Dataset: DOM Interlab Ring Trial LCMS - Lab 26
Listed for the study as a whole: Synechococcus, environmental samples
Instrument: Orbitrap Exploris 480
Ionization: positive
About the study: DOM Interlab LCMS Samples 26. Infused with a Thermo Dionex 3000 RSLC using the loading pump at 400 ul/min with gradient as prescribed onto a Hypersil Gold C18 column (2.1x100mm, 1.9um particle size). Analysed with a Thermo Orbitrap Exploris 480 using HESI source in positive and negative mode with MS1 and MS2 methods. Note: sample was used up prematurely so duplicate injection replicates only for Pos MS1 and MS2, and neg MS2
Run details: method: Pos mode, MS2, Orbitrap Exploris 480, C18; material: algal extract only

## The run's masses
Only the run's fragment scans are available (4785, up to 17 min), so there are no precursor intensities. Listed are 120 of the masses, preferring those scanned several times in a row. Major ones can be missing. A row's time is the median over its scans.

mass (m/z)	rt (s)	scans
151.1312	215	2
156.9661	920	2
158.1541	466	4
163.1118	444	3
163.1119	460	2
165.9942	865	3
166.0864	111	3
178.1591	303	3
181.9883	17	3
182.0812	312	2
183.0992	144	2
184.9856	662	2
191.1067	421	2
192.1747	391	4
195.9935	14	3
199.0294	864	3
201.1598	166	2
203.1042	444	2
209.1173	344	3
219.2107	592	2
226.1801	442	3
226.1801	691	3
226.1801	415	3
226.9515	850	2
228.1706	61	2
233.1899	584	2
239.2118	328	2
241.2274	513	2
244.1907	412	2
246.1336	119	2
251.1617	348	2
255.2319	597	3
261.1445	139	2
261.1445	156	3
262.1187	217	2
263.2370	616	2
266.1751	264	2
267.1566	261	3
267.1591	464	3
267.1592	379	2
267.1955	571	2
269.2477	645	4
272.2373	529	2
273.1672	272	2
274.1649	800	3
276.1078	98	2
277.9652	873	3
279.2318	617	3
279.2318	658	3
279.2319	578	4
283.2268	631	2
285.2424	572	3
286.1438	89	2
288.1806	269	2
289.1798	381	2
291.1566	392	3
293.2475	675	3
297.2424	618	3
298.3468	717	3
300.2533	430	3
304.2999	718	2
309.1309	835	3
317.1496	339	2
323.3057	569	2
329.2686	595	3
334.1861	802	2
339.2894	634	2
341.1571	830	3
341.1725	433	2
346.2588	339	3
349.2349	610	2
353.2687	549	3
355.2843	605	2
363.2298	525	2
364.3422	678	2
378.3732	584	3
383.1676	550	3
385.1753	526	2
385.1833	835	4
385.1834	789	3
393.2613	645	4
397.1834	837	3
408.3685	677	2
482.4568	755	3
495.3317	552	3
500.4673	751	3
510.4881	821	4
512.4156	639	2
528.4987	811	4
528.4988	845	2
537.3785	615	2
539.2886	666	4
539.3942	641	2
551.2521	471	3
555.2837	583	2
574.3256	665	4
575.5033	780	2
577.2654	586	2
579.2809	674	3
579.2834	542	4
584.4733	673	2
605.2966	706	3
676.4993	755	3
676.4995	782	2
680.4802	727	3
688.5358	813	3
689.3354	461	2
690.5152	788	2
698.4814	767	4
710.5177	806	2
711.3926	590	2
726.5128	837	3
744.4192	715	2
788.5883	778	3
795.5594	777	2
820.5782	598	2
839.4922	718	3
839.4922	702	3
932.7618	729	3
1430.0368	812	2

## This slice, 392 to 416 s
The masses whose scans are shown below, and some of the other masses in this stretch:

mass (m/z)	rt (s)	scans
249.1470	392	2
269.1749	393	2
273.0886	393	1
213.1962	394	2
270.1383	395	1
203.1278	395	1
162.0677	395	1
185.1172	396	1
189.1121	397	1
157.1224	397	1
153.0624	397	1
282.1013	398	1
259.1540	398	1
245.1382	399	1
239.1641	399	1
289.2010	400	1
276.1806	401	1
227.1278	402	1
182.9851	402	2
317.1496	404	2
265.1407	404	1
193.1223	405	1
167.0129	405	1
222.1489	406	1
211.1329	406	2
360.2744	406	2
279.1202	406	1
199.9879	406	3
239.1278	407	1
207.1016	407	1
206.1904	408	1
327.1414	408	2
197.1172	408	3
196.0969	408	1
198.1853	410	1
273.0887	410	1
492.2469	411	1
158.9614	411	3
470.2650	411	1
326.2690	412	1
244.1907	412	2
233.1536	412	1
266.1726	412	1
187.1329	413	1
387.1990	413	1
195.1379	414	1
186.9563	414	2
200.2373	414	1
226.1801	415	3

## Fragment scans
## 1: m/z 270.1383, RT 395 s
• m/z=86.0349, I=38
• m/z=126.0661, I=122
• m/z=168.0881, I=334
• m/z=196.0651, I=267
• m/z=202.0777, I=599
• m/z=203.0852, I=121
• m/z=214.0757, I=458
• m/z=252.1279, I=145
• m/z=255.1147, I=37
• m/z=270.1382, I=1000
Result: Ion C11H20N5OS+, likely [M+H]+ of C11H19N5OS; structure open.
Structure candidates for C11H19N5OS [M+H]+, most likely first:
CS(=O)c1nc(NC2CC2)nc(NC(C)(C)C)n1: 0.49
something else: 0.51
Peaks:
270.1382 C11H20N5OS+ (precursor)
252.1279 C11H18N5S+ (H2O lost)
214.0757 C7H12N5OS+ (C4H8 lost)
196.0651 C7H10N5S+ (C4H10O lost)
168.0881 C6H10N5O+ (C5H10S lost)
126.0661 C5H8N3O+ (C6H12N2S lost)

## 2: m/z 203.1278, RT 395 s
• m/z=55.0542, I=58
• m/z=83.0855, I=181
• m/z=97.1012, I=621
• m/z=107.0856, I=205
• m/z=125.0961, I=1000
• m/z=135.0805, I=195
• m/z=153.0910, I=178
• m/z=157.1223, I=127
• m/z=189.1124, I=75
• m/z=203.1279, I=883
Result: Tentatively COC(=O)CCCCCCCC(=O)O or a related isomer (C10H18O4, [M+H]+).
Structure candidates for C10H18O4 [M+H]+, most likely first:
COC(=O)CCCCCCCC(=O)O: 0.39
Sebacic acid, O=C(O)CCCCCCCCC(=O)O: 0.09
something else: 0.52
Peaks:
203.1279 C10H19O4+ (precursor)
189.1124 C9H17O4+ (CH2 lost)
157.1223 C9H17O2+ (CH2O2 lost)
153.0910 C9H13O2+
135.0805 C9H11O+
125.0961 C8H13O+ (C2H6O3 lost)
107.0856 C8H11+
97.1012 C7H13+ (C3H6O4 lost)
83.0855 C6H11+ (C4H8O4 lost)
55.0542 C4H7+ (C6H12O4 lost)

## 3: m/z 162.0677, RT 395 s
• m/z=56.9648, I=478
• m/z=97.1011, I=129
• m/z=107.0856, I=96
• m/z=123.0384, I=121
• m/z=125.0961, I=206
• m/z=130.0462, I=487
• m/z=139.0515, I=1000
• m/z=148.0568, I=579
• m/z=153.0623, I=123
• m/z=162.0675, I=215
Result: Fragments with one fitting formula: 97.1011 C7H13+.

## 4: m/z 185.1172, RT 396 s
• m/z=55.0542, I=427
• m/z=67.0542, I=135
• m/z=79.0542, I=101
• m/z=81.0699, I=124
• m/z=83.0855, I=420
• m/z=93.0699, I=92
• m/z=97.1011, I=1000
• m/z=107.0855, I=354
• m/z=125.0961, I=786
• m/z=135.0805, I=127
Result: Elutes with scan 2, and the two masses fit one molecule, C10H18O4, as [M+H]+ there and [M+H-H2O]+ here. The ion is then C10H17O3+.
Peaks:
135.0805 C9H11O+
125.0961 C8H13O+ (C2H4O2 lost)
107.0855 C8H11+ (C2H6O3 lost)
97.1011 C7H13+ (C3H4O3 lost)
93.0699 C7H9+ (C3H8O3 lost)
83.0855 C6H11+ (C4H6O3 lost)
81.0699 C6H9+ (C4H8O3 lost)
79.0542 C6H7+ (C4H10O3 lost)
67.0542 C5H7+ (C5H10O3 lost)
55.0542 C4H7+ (C6H10O3 lost)

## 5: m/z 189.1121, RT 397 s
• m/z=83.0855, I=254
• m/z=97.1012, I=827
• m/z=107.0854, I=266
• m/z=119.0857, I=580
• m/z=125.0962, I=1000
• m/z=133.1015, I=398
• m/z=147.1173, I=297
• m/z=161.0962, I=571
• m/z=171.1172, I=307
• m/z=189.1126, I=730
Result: Ion C9H17O4+, likely [M+H]+ of C9H16O4; structure open.

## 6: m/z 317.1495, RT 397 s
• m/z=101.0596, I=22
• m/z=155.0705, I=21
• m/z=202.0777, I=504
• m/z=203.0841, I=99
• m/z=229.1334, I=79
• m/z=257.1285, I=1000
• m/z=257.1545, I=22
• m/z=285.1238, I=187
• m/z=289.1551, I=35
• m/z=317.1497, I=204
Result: Ion C17H21N2O4+, likely [M+H]+ of C17H20N2O4; structure open.
Peaks:
317.1497 C17H21N2O4+ (precursor)
285.1238 C16H17N2O3+ (CH4O lost)
257.1285 C15H17N2O2+ (C2H4O2 lost)
229.1334 C14H17N2O+ (C3H4O3 lost)

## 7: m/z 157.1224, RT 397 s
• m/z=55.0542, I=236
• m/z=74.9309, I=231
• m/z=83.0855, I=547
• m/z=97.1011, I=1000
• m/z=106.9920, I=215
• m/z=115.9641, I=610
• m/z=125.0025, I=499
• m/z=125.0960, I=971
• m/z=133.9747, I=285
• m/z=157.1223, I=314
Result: Ion C9H17O2+, likely [M+H]+ of C9H16O2; structure open.
Peaks:
157.1223 C9H17O2+ (precursor)
125.0960 C8H13O+ (CH4O lost)
97.1011 C7H13+ (C2H4O2 lost)
83.0855 C6H11+ (C3H6O2 lost)
55.0542 C4H7+ (C5H10O2 lost)

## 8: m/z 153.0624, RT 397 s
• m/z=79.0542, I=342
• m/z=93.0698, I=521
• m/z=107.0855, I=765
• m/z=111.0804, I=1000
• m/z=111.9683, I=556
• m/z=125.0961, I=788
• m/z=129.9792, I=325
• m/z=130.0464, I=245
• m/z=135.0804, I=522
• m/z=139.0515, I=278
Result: Fragments with one fitting formula: 107.0855 C8H11+, 93.0698 C7H9+, 79.0542 C6H7+.

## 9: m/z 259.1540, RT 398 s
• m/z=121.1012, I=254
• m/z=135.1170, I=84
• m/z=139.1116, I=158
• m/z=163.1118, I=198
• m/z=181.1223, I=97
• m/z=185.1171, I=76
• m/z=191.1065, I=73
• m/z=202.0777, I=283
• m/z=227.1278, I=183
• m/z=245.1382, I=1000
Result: Ion C13H23O5+, likely [M+H]+ of C13H22O5; structure open.
Peaks:
245.1382 C12H21O5+ (CH2 lost)
227.1278 C12H19O4+ (CH4O lost)
191.1065 C12H15O2+
185.1171 C10H17O3+ (C3H6O2 lost)
181.1223 C11H17O2+ (C2H6O3 lost)
163.1118 C11H15O+
139.1116 C9H15O+ (C4H8O4 lost)
135.1170 C10H15+ (C3H8O5 lost)
121.1012 C9H13+ (C4H10O5 lost)

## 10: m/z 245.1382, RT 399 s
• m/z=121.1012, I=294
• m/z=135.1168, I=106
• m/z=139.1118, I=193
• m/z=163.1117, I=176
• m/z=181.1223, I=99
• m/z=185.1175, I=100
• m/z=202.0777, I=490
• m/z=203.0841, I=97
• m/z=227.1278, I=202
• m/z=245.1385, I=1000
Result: Ion C12H21O5+, likely [M+H]+ of C12H20O5; structure open.
Peaks:
245.1385 C12H21O5+ (precursor)
227.1278 C12H19O4+ (H2O lost)
185.1175 C10H17O3+ (C2H4O2 lost)
181.1223 C11H17O2+ (CH2O2 + H2O lost)
163.1117 C11H15O+
139.1118 C9H15O+ (C3H6O4 lost)
135.1168 C10H15+ (C2H6O5 lost)
121.1012 C9H13+ (C3H8O5 lost)

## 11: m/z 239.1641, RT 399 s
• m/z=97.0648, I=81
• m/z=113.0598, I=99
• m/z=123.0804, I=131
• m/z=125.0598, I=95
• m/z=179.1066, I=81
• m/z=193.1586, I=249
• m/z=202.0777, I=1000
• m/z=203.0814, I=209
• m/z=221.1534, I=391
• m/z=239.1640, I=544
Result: Ion C14H23O3+, likely [M+H]+ of C14H22O3; structure open.

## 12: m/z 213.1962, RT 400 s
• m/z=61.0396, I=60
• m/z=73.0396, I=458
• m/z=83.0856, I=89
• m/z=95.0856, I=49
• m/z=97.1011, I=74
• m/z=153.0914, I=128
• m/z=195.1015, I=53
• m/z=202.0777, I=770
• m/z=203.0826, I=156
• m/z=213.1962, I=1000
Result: Ion C12H25N2O+, likely [M+H]+ of C12H24N2O; structure open.

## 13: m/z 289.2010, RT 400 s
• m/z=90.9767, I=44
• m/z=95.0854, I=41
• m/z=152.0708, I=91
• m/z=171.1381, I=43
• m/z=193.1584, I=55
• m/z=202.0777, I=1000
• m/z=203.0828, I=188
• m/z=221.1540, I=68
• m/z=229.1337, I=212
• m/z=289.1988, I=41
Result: Best ion formula, uncertain: C15H29O5+. This spectrum alone may not be enough to confirm it. Some main peaks are unassigned, so the spectrum may be mixed.

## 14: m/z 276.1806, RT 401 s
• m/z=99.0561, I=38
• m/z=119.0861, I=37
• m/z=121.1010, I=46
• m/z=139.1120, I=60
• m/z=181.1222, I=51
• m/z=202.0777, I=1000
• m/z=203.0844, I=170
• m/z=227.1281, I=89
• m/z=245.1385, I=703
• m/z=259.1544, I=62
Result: The ion is C13H26NO5+. Another ion of the same compound would help confirm this. Some main peaks are unassigned, so the spectrum may be mixed.

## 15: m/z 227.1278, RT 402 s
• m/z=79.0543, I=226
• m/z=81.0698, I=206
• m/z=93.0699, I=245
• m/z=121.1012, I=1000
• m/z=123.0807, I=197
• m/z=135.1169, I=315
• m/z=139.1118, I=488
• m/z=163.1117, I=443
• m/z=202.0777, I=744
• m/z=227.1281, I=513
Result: The ion is C12H19O4+.
Peaks:
227.1281 C12H19O4+ (precursor)
163.1117 C11H15O+ (CH2O2 + H2O lost)
139.1118 C9H15O+ (C3H4O3 lost)
135.1169 C10H15+ (C2H4O4 lost)
123.0807 C8H11O+ (C4H8O3 lost)
121.1012 C9H13+ (C3H6O4 lost)
93.0699 C7H9+ (C5H10O4 lost)
81.0698 C6H9+ (C6H10O4 lost)
79.0543 C6H7+ (C6H12O4 lost)

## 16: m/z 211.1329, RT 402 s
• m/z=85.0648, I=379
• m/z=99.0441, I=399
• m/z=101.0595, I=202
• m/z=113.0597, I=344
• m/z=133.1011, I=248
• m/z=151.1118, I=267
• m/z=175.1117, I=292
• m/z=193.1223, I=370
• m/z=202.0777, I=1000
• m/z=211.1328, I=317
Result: Ion C12H19O3+, likely [M+H]+ of C12H18O3; structure open.
Peaks:
211.1328 C12H19O3+ (precursor)
193.1223 C12H17O2+ (H2O lost)
175.1117 C12H15O+ (2 H2O lost)
151.1118 C10H15O+ (C2H4O2 lost)
133.1011 C10H13+ (C2H6O3 lost)
113.0597 C6H9O2+ (C6H10O lost)
101.0595 C5H9O2+ (C7H10O lost)
99.0441 C5H7O2+ (C7H12O lost)
85.0648 C5H9O+ (C7H10O2 lost)

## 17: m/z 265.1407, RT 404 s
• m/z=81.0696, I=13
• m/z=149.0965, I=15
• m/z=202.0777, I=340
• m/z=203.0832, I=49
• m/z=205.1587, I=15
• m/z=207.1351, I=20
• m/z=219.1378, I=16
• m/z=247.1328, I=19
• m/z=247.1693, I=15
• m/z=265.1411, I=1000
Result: Best ion formula, uncertain: C13H22NaO4+. Another ion of the same compound would help confirm this.

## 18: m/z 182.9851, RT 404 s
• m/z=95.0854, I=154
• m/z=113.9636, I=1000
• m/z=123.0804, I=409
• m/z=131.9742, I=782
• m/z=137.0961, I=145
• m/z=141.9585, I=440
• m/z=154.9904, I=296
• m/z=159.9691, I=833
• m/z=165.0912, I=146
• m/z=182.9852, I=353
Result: Losses from the precursor: CO to 154.9904.

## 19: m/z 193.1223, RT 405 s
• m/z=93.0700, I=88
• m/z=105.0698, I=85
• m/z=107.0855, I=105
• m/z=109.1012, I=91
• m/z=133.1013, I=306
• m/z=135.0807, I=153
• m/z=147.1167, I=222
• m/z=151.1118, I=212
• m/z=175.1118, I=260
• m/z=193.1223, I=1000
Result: The ion is C12H17O2+.
Peaks:
193.1223 C12H17O2+ (precursor)
175.1118 C12H15O+ (H2O lost)
151.1118 C10H15O+ (C2H2O lost)
147.1167 C11H15+ (CH2O2 lost)
135.0807 C9H11O+ (C3H6O lost)
133.1013 C10H13+ (C2H4O2 lost)
109.1012 C8H13+ (C4H4O2 lost)
107.0855 C8H11+ (C4H6O2 lost)
105.0698 C8H9+ (C4H8O2 lost)
93.0700 C7H9+ (C5H8O2 lost)

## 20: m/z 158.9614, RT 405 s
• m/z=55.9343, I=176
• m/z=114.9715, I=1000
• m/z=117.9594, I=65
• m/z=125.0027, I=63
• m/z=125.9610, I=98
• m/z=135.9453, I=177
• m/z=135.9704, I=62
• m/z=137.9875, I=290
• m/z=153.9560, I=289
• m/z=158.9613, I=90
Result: Likely salt cluster ion.

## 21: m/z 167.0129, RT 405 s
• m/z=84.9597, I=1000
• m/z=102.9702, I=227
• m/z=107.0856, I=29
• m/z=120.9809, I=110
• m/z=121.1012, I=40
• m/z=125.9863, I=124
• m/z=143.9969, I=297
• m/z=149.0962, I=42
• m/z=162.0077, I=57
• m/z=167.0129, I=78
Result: Likely inorganic or metal-containing ion.

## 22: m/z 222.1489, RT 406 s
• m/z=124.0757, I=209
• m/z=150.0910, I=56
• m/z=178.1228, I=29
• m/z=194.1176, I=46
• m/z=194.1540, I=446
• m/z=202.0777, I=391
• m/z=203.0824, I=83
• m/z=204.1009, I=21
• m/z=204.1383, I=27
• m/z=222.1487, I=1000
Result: The ion is C13H20NO2+.
Peaks:
222.1487 C13H20NO2+ (precursor)
204.1383 C13H18NO+ (H2O lost)
194.1540 C12H20NO+ (CO lost)
194.1176 C11H16NO2+ (C2H4 lost)
178.1228 C11H16NO+ (C2H4O lost)
150.0910 C9H12NO+ (C4H8O lost)
124.0757 C7H10NO+ (C6H10O lost)

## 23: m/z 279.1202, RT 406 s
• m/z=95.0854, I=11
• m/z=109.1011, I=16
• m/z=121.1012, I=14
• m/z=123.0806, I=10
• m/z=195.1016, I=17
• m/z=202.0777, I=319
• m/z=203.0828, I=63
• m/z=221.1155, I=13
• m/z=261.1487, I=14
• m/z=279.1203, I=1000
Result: The ion is C13H20NaO5+. Another ion of the same compound would help confirm this.

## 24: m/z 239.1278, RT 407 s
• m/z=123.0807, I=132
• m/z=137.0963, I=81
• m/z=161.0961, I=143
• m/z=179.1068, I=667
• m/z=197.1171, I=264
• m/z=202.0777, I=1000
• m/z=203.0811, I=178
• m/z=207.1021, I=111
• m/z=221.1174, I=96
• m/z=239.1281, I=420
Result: Ion C13H19O4+, likely [M+H]+ of C13H18O4; structure open.
Peaks:
239.1281 C13H19O4+ (precursor)
221.1174 C13H17O3+ (H2O lost)
207.1021 C12H15O3+ (CH4O lost)
197.1171 C11H17O3+ (C2H2O lost)
179.1068 C11H15O2+ (C2H4O2 lost)
161.0961 C11H13O+ (C2H6O3 lost)
137.0963 C9H13O+ (C4H6O3 lost)
123.0807 C8H11O+ (C5H8O3 lost)

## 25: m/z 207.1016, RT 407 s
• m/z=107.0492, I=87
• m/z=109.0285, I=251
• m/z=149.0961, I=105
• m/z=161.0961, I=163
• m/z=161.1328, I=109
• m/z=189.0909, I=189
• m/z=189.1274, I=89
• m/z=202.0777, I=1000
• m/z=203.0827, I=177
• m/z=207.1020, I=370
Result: The ion is C12H15O3+.

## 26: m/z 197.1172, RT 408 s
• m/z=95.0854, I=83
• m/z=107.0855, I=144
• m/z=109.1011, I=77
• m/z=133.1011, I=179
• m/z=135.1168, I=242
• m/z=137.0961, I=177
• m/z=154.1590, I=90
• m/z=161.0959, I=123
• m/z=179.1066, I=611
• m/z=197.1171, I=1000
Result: The ion is C11H17O3+. Class: Benzofurans.
Peaks:
197.1171 C11H17O3+ (precursor)
179.1066 C11H15O2+ (H2O lost)
161.0959 C11H13O+ (2 H2O lost)
137.0961 C9H13O+ (C2H4O2 lost)
135.1168 C10H15+ (CH2O3 lost)
133.1011 C10H13+ (CH2O2 + H2O lost)
109.1011 C8H13+ (C3H4O3 lost)
107.0855 C8H11+ (C3H6O3 lost)
95.0854 C7H11+ (C4H6O3 lost)

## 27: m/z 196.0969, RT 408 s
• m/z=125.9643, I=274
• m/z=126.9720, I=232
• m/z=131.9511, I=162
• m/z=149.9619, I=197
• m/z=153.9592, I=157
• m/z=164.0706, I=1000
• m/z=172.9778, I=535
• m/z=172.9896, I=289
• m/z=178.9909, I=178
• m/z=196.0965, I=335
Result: Ion C10H14NO3+, likely [M+H]+ of C10H13NO3; structure open. Some main peaks are unassigned, so the spectrum may be mixed.

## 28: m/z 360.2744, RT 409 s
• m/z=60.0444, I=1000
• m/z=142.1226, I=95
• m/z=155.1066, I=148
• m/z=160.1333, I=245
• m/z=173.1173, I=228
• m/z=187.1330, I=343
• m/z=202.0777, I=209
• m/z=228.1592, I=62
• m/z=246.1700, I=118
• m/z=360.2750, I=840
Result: Ion C19H38NO5+, likely [M+H]+ of C19H37NO5; structure open.
Peaks:
360.2750 C19H38NO5+ (precursor)
246.1700 C12H24NO4+ (C7H14O lost)
228.1592 C12H22NO3+ (C7H16O2 lost)
187.1330 C10H19O3+ (C9H19NO2 lost)
173.1173 C9H17O3+ (C10H21NO2 lost)
160.1333 C8H18NO2+
155.1066 C9H15O2+
142.1226 C8H16NO+
60.0444 C2H6NO+

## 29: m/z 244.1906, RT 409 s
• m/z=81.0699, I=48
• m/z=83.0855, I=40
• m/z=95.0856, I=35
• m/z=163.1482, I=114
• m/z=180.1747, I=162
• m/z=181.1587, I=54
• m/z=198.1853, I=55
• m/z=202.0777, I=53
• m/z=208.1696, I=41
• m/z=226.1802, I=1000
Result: Ion C13H26NO3+, likely [M+H]+ of C13H25NO3; structure open.
Structure candidates for C13H25NO3 [M+H]+, most likely first:
13-amino-13-oxotridecanoic acid, NC(=O)CCCCCCCCCCCC(=O)O (in silico): 0.21
something else: 0.79
Peaks:
226.1802 C13H24NO2+ (H2O lost)
208.1696 C13H22NO+ (2 H2O lost)
198.1853 C12H24NO+ (CH2O2 lost)
181.1587 C12H21O+ (CH5NO2 lost)
180.1747 C12H22N+ (CH2O2 + H2O lost)
163.1482 C12H19+
83.0855 C6H11+ (C7H15NO3 lost)
81.0699 C6H9+ (C7H17NO3 lost)

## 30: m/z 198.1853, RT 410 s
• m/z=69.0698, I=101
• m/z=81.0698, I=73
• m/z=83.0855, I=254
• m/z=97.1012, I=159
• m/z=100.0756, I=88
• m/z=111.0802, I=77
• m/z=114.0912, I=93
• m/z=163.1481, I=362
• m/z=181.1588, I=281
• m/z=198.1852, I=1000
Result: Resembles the [M+H-H2O]+ spectrum of 12-Hydroxy lauric acid (O=C(O)CCCCCCCCCCCO, m/z 199.1693); the precursor differs by +HN -O. Ion formula C12H24NO+. Probably O replaced by NH (such as acid to amide); the site is not known. The link is tentative.
Peaks:
198.1852 C12H24NO+ (precursor)
181.1588 C12H21O+ (NH3 lost)
163.1481 C12H19+ (H2O + NH3 lost)
114.0912 C6H12NO+ (C6H12 lost)
111.0802 C7H11O+ (C5H13N lost)
100.0756 C5H10NO+ (C7H14 lost)
97.1012 C7H13+ (C5H11NO lost)
83.0855 C6H11+ (C6H13NO lost)
81.0698 C6H9+ (C6H15NO lost)
69.0698 C5H9+ (C7H15NO lost)

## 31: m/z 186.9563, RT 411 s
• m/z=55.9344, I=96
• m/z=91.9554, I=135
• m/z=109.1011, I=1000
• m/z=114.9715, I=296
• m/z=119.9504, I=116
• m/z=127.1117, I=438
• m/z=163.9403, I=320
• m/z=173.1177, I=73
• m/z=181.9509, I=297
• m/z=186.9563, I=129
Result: Likely inorganic or metal-containing ion. A better scan would help confirm this.

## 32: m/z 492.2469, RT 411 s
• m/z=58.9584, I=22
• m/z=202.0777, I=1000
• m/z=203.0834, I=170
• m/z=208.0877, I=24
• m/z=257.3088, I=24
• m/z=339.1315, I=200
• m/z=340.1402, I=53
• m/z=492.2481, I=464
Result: Formula candidates: C26H35N3NaO5+, score 0.11.

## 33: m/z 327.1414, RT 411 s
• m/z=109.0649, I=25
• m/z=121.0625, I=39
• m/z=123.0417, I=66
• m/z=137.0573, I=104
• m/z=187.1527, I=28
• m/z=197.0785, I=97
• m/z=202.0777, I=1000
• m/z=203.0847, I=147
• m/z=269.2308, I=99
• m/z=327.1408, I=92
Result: Best ion formula, uncertain: C14H24NaO7+. Some main peaks are unassigned, so the spectrum may be mixed.

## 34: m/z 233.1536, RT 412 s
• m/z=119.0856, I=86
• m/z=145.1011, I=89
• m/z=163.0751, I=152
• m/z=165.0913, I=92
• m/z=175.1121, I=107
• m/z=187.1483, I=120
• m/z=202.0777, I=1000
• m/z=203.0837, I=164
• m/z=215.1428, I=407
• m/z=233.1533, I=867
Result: The ion is C15H21O2+.

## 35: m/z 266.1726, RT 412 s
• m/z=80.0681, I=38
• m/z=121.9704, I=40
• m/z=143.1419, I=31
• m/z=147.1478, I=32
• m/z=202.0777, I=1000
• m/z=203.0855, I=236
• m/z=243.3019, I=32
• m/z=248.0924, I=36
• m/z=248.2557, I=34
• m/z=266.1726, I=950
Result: Comes out with scan 29, and the two masses fit one molecule, C13H25NO3, as [M+H]+ there and [M+Na]+ here. That would make the ion C13H25NNaO3+.

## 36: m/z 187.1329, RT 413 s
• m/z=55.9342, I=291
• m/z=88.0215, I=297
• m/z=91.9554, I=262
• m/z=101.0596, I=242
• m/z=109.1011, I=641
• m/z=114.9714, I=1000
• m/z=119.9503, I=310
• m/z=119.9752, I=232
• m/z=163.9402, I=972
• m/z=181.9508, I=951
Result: Ion C10H19O3+, likely [M+H]+ of C10H18O3; structure open. Some main peaks are unassigned, so the spectrum may be mixed.

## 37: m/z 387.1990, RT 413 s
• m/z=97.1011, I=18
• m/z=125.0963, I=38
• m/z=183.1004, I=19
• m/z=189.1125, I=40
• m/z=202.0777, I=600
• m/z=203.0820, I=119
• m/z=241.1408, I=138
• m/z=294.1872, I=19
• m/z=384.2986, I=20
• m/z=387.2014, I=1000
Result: Losses from the precursor: C6H10O4 to 241.1408. Formula candidates: C17H32NaO8+, score 0.53. Top candidate: [M+Na]+ of C17H32O8. Assuming C17H32NaO8+: fragments: 241.1408 C11H22NaO4+, 189.1125 C9H17O4+, 125.0963 C8H13O+.

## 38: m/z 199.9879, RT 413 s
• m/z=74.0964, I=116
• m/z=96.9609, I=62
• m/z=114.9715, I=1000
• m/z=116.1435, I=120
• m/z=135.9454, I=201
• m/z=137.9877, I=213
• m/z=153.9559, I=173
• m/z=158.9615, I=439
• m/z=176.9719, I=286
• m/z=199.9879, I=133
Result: Likely inorganic or metal-containing ion.

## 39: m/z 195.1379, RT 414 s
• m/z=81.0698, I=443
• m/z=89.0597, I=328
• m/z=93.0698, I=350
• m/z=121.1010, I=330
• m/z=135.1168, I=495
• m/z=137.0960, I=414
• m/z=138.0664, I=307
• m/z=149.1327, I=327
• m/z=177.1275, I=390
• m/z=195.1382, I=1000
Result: The ion is C12H19O2+.
Peaks:
195.1382 C12H19O2+ (precursor)
177.1275 C12H17O+ (H2O lost)
149.1327 C11H17+ (CH2O2 lost)
137.0960 C9H13O+ (C3H6O lost)
135.1168 C10H15+ (C2H4O2 lost)
121.1010 C9H13+ (C3H6O2 lost)
93.0698 C7H9+ (C5H10O2 lost)
81.0698 C6H9+ (C6H10O2 lost)

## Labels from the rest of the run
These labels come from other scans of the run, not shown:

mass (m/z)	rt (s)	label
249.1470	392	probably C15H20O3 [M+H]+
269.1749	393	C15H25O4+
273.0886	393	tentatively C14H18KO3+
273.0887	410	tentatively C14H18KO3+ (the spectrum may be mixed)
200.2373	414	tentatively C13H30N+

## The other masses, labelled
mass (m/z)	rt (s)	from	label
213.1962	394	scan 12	probably C12H24N2O [M+H]+
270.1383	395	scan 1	probably C11H19N5OS [M+H]+
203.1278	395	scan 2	tentatively COC(=O)CCCCCCCC(=O)O or an isomer, C10H18O4 [M+H]+
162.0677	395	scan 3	unassigned
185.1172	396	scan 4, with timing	probably [M+H-H2O]+ of the molecule that gives 203.1278 (tentatively COC(=O)CCCCCCCC(=O)O or an isomer)
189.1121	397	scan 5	probably C9H16O4 [M+H]+
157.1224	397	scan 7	probably C9H16O2 [M+H]+
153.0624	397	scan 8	unassigned
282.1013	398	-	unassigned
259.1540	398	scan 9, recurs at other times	probably C13H22O5 [M+H]+ (perhaps background, or a peak's tail)
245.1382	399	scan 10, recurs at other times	probably C12H20O5 [M+H]+ (perhaps background, or a peak's tail)
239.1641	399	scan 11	probably C14H22O3 [M+H]+
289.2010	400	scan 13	tentatively C15H29O5+ (the spectrum may be mixed)
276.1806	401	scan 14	probably C13H26NO5+ (the spectrum may be mixed)
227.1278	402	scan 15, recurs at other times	C12H19O4+ (perhaps background, or a peak's tail)
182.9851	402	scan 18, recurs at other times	unassigned (perhaps background, or a peak's tail)
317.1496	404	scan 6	probably C17H20N2O4 [M+H]+
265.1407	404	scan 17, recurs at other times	tentatively C13H22NaO4+ (perhaps background, or a peak's tail)
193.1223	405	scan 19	C12H17O2+
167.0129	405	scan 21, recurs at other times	probably an inorganic or metal-containing ion (perhaps background, or a peak's tail)
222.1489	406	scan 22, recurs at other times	C13H20NO2+ (perhaps background, or a peak's tail)
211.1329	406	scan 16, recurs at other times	probably C12H18O3 [M+H]+ (perhaps background, or a peak's tail)
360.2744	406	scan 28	probably C19H37NO5 [M+H]+
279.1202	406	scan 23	probably C13H20NaO5+
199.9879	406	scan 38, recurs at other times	probably an inorganic or metal-containing ion (perhaps background, or a peak's tail)
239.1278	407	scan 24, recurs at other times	probably C13H18O4 [M+H]+ (perhaps background, or a peak's tail)
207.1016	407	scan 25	probably C12H15O3+
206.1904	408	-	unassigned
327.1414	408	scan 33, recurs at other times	tentatively C14H24NaO7+ (the spectrum may be mixed) (perhaps background, or a peak's tail)
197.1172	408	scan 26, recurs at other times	C11H17O3+ (perhaps background, or a peak's tail)
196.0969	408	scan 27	probably C10H13NO3 [M+H]+ (the spectrum may be mixed)
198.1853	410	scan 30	C12H24NO+
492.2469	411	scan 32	unassigned
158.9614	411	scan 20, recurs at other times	probably a salt cluster ion (perhaps background, or a peak's tail)
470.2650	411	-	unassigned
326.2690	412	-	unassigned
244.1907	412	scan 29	probably C13H25NO3 [M+H]+
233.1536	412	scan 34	probably C15H21O2+
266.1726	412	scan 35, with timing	probably [M+Na]+ of the molecule that gives 244.1907 (C13H25NO3)
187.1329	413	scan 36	probably C10H18O3 [M+H]+ (the spectrum may be mixed)
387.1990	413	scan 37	unassigned
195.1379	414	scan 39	C12H19O2+
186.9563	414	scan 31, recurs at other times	probably an inorganic or metal-containing ion (perhaps background, or a peak's tail)
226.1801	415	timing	probably [M+H-H2O]+ of the molecule that gives 244.1907 (C13H25NO3)

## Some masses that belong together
- At 395 s, 2 masses probably come from one molecule, tentatively COC(=O)CCCCCCCC(=O)O or an isomer (C10H18O4): 203.1278 [M+H]+ and 185.1172 [M+H-H2O]+.
- At 412 s, 3 masses probably come from one molecule, C13H25NO3: 244.1907 [M+H]+, 266.1726 [M+Na]+ and 226.1801 [M+H-H2O]+.